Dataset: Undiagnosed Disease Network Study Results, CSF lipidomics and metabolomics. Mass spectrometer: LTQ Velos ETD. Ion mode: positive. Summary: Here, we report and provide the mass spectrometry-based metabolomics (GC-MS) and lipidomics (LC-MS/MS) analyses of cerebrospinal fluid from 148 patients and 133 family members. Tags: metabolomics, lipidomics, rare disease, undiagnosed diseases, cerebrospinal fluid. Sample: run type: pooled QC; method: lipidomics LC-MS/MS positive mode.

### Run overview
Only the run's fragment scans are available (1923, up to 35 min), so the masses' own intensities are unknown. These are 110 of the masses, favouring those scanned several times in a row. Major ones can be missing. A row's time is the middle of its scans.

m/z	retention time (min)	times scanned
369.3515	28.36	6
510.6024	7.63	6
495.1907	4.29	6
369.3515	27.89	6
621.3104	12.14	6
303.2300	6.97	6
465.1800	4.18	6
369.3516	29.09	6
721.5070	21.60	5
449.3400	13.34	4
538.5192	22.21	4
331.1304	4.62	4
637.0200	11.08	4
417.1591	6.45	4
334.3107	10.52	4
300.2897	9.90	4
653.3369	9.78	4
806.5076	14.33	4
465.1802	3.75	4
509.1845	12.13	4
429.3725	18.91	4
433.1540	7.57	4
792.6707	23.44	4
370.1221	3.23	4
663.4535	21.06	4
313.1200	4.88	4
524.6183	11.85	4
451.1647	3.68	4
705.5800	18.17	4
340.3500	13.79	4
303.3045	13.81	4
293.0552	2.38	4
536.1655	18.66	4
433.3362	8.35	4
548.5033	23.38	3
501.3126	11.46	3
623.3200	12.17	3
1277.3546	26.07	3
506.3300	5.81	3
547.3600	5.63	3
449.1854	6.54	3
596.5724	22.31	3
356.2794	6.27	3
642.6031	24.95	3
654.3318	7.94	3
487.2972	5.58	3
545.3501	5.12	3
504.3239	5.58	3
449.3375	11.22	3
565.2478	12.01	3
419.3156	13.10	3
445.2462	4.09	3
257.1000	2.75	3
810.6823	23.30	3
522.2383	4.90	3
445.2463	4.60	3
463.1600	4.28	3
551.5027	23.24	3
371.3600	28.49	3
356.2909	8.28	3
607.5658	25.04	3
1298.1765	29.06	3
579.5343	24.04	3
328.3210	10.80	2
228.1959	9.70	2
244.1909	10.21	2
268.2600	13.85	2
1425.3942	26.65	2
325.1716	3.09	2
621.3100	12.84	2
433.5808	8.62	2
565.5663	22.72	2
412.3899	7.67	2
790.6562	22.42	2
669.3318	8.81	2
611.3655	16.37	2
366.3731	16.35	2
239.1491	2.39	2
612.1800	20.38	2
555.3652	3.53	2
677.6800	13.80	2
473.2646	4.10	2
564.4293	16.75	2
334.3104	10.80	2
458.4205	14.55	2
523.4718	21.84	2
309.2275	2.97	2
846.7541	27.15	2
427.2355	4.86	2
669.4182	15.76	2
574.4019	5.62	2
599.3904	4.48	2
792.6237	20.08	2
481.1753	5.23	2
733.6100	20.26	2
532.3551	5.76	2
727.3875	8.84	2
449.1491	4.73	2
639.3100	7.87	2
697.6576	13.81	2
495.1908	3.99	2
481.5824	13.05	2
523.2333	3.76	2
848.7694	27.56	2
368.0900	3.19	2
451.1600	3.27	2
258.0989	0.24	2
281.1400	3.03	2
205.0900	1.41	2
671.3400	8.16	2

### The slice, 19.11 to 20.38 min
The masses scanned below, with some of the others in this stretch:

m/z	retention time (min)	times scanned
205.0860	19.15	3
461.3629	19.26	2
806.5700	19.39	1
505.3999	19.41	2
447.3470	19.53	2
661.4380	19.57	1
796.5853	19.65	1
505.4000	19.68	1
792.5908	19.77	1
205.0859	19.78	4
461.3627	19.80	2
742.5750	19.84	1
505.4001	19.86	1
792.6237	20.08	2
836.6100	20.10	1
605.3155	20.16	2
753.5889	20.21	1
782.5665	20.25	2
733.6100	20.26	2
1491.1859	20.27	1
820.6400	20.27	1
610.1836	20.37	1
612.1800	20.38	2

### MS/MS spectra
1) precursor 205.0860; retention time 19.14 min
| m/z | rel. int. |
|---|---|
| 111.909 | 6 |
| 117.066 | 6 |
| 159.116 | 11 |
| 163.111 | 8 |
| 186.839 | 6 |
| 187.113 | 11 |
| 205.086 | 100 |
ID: Ion formula C12H13O3+; adduct and structure open. A better scan would help confirm this.

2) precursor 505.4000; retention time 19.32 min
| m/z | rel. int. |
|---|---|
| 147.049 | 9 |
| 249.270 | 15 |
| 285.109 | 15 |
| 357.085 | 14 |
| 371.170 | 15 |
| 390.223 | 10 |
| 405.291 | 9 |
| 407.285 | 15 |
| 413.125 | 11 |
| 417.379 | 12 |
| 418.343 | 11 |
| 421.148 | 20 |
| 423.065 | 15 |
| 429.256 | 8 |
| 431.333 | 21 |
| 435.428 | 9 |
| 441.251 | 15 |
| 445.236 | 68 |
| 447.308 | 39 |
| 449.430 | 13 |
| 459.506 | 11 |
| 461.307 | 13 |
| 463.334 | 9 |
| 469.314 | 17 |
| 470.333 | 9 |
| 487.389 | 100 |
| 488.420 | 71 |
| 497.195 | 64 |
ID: Ion formula probably C30H53N2O4+.

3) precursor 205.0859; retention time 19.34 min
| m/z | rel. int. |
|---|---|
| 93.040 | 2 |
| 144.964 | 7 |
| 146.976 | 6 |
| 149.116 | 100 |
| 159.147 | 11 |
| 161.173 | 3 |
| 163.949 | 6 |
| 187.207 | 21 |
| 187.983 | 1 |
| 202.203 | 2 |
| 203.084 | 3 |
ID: Ion formula probably C12H13O3+. A better scan would help confirm this. Some main peaks are unassigned, so the spectrum may be mixed.

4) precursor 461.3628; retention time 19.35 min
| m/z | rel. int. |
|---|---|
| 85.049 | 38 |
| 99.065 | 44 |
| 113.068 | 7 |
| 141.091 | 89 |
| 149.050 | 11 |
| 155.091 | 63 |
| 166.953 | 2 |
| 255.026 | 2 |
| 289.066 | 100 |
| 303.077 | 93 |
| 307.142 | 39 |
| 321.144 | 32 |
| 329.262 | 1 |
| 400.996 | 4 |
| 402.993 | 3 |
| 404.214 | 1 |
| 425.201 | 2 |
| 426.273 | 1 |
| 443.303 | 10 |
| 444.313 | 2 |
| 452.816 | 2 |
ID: Ion formula C29H49O4+; adduct and structure open. A better scan would help confirm this. Some main peaks are unassigned, so the spectrum may be mixed.

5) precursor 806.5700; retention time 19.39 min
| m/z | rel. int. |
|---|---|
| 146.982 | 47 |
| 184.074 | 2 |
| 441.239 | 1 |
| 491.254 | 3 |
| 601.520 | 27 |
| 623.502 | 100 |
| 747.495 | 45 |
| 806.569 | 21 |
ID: Likely the lipid PC 36:3 (C44H82NO8P, [M+Na]+). Estimated probability 0.83.
Assigned peaks: 806.569 precursor | 747.495 C41H73NaO8P+ loss of C3H9N | 601.520 C39H69O4+ | 146.982 C2H5NaO4P+

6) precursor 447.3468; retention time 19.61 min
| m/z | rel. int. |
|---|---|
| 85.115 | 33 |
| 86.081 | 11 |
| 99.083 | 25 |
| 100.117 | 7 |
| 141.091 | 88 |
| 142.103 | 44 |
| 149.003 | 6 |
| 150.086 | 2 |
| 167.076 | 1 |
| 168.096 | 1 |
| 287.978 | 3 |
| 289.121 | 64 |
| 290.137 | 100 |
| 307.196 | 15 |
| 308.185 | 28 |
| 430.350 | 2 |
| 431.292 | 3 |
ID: Ion formula probably C28H47O4+. Some main peaks are unassigned, so the spectrum may be mixed.

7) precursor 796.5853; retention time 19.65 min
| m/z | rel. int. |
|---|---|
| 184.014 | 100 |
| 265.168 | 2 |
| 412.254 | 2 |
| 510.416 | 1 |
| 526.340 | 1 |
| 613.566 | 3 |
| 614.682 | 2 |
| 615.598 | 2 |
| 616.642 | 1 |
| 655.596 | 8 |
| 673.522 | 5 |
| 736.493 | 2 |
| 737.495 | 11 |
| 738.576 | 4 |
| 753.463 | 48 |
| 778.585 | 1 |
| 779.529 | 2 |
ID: Ion formula probably C45H83NO8P+. Estimated probability 0.76.

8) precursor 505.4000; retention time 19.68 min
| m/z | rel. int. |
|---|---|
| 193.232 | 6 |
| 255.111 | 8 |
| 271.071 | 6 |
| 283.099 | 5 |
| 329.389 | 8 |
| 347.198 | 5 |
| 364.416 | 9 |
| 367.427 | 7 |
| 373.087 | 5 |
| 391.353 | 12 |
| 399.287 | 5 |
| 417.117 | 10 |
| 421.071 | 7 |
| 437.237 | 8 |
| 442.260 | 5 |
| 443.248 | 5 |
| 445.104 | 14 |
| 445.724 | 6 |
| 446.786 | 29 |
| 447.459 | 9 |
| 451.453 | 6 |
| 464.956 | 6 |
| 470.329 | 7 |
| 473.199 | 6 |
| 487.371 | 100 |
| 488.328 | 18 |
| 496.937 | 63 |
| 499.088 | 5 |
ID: Ion formula probably C30H53N2O4+. A better scan would help confirm this. Some main peaks are unassigned, so the spectrum may be mixed.

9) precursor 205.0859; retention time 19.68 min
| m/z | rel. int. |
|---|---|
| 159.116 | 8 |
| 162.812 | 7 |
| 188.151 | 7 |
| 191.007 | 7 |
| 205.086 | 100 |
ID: Ion formula probably C12H13O3+. A better scan would help confirm this.

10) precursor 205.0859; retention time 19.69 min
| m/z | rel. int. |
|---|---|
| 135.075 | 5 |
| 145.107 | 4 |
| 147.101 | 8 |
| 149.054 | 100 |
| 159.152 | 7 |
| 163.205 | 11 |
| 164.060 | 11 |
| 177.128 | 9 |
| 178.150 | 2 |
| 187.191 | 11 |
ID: Ion formula probably C12H13O3+. A better scan would help confirm this. Some main peaks are unassigned, so the spectrum may be mixed.

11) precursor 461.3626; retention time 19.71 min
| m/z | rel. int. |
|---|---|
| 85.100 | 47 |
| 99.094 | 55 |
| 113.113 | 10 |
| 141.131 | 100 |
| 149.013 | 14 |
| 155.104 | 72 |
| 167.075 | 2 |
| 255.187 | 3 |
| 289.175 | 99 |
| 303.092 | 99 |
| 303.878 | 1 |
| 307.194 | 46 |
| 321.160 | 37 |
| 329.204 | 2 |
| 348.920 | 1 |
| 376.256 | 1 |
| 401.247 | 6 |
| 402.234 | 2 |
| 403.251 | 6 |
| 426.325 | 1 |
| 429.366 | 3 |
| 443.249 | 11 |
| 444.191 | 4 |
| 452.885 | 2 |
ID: Ion formula probably C29H49O4+. A better scan would help confirm this. Some main peaks are unassigned, so the spectrum may be mixed.

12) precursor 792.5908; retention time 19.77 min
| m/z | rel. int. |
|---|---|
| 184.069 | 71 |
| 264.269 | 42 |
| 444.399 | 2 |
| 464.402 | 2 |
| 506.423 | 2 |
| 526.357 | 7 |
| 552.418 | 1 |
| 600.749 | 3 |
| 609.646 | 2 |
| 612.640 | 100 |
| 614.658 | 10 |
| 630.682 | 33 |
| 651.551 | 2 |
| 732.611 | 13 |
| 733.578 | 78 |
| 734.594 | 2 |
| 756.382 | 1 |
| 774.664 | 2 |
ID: Ion formula probably C46H83NO7P+.

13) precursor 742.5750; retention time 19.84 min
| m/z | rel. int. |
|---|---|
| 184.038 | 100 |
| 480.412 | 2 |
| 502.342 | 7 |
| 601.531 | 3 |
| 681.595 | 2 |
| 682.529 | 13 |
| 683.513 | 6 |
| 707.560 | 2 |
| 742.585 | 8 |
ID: Ion C42H81NO7P+, likely [M+H]+ of C42H80NO7P; structure open. A better scan would help confirm this. Estimated probability 0.75.
Assigned peaks: 682.529 C40H75O6P+• | 184.038 C4H11NO5P+

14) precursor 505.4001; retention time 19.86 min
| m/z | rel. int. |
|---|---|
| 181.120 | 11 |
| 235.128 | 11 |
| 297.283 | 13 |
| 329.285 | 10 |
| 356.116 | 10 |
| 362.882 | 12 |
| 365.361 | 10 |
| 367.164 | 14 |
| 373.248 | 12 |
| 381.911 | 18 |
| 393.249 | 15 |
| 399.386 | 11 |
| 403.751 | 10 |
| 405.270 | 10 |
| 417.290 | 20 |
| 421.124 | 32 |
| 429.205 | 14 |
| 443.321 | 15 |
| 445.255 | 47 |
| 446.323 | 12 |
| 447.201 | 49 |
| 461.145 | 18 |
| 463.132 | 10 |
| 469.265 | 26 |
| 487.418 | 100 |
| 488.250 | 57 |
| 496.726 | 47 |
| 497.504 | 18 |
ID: Ion formula probably C30H53N2O4+. A better scan would help confirm this. Some main peaks are unassigned, so the spectrum may be mixed.

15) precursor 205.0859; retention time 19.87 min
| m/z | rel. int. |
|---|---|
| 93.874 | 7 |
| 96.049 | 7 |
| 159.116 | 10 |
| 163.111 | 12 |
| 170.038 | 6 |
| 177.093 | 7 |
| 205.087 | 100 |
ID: Ion formula C12H13O3+; adduct and structure open. A better scan would help confirm this.

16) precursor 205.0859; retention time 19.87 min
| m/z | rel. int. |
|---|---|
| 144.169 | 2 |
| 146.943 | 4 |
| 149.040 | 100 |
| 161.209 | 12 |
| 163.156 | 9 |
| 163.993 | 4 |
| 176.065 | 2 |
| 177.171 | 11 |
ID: Ion formula probably C12H13O3+.

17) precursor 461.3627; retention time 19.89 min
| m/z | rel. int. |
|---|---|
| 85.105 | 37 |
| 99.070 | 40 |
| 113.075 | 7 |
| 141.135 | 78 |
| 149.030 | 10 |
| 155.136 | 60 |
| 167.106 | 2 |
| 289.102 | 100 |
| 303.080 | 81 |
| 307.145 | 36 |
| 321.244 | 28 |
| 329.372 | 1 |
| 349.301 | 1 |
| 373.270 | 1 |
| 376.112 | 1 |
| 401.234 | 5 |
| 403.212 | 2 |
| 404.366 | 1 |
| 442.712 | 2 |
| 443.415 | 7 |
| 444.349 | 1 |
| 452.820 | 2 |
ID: Ion formula C29H49O4+; adduct and structure open. A better scan would help confirm this. Some main peaks are unassigned, so the spectrum may be mixed.

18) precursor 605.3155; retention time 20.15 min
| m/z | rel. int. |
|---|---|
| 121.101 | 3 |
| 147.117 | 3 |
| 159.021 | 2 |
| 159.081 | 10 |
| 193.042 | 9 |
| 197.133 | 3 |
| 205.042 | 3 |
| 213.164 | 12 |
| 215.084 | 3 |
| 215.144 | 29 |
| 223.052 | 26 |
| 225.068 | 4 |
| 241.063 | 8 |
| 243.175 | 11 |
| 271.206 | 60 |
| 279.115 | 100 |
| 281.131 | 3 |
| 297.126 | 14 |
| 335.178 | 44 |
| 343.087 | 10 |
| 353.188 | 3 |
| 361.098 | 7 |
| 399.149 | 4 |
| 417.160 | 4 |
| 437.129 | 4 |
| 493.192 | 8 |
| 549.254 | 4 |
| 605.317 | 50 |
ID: [M+H]+, C33H50O6P2, CC(C)(C)c1ccc(OP2OCC3(CO2)COP(Oc2ccc(C(C)(C)C)cc2C(C)(C)C)OC3)c(C(C)(C)C)c1, Bis (2,4-di-tert-butylphenyl) pentaerythritol diphosphite [level 2] Stereochemistry is not determined.
Assigned peaks: 605.317 precursor | 335.178 C19H28O3P+ | 279.115 C15H20O3P+ | 271.206 C19H27O+ | 243.175 C17H23O+ | 223.052 C11H12O3P+ | 215.144 C15H19O+ | 213.164 C16H21+ | 159.081 C11H11O+

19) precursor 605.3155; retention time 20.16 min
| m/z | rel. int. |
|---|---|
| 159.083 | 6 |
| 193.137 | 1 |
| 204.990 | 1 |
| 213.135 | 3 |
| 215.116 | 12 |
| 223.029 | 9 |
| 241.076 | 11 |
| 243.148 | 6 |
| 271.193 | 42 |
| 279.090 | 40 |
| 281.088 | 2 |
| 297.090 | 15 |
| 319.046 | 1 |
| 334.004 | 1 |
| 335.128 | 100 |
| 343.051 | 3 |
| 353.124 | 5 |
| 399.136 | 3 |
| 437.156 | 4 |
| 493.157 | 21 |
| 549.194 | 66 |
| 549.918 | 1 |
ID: Ion formula C33H51O6P2+; adduct and structure open. A better scan would help confirm this.

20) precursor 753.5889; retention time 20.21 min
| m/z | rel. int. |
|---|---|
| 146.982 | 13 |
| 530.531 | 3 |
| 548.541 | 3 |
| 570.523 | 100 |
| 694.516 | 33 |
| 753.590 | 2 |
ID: Lipid SM 36:1;O2 (C41H83N2O6P, [M+Na]+); chains and positions are not fixed. Estimated probability 0.98.
Assigned peaks: 753.590 precursor | 694.516 C38H74NNaO6P+ loss of C3H9N | 570.523 C36H69NNaO2+ | 146.982 C2H5NaO4P+

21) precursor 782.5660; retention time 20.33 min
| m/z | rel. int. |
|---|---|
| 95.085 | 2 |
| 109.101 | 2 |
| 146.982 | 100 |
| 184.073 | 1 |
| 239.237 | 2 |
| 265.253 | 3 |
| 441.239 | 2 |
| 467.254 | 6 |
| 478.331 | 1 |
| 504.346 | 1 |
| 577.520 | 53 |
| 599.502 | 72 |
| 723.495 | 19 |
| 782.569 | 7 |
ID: Lipid PC 34:1 (C42H82NO8P, [M+Na]+); chains and positions are not fixed. Estimated probability 0.97.
Assigned peaks: 782.569 precursor | 723.495 C39H73NaO8P+ loss of C3H9N | 577.520 C37H69O4+ | 467.254 C23H41NaO6P+ | 146.982 C2H5NaO4P+

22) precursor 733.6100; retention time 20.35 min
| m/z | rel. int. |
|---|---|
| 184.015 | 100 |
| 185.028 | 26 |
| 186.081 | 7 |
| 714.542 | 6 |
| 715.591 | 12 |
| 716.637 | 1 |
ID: Ion formula probably C42H86O7P+. A better scan would help confirm this.

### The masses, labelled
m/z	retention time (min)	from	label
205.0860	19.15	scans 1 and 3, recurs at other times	probably C12H13O3+ (perhaps background, or a peak's tail)
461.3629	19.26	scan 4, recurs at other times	probably C29H49O4+ (the spectrum may be mixed) (perhaps background, or a peak's tail)
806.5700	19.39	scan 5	likely PC 36:3, C44H82NO8P [M+Na]+
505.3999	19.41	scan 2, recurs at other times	tentatively C30H53N2O4+ (perhaps background, or a peak's tail)
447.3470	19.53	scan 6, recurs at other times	tentatively C28H47O4+ (the spectrum may be mixed) (perhaps background, or a peak's tail)
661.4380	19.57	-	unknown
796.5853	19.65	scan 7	tentatively C45H83NO8P+
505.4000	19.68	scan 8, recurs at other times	tentatively C30H53N2O4+ (the spectrum may be mixed) (perhaps background, or a peak's tail)
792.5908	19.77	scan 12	tentatively C46H83NO7P+
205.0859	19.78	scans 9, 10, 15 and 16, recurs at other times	tentatively C12H13O3+ (perhaps background, or a peak's tail)
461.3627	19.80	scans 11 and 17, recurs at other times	tentatively C29H49O4+ (the spectrum may be mixed) (perhaps background, or a peak's tail)
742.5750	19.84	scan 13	probably C42H80NO7P [M+H]+
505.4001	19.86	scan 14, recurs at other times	tentatively C30H53N2O4+ (the spectrum may be mixed) (perhaps background, or a peak's tail)
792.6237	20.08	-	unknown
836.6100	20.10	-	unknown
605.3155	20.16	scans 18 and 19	putatively Bis (2,4-di-tert-butylphenyl) pentaerythritol diphosphite, C33H50O6P2 [M+H]+, usually a lab contaminant
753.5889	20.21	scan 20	SM 36:1;O2, C41H83N2O6P [M+Na]+
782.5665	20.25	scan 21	PC 34:1, C42H82NO8P [M+Na]+
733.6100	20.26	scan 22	tentatively C42H86O7P+
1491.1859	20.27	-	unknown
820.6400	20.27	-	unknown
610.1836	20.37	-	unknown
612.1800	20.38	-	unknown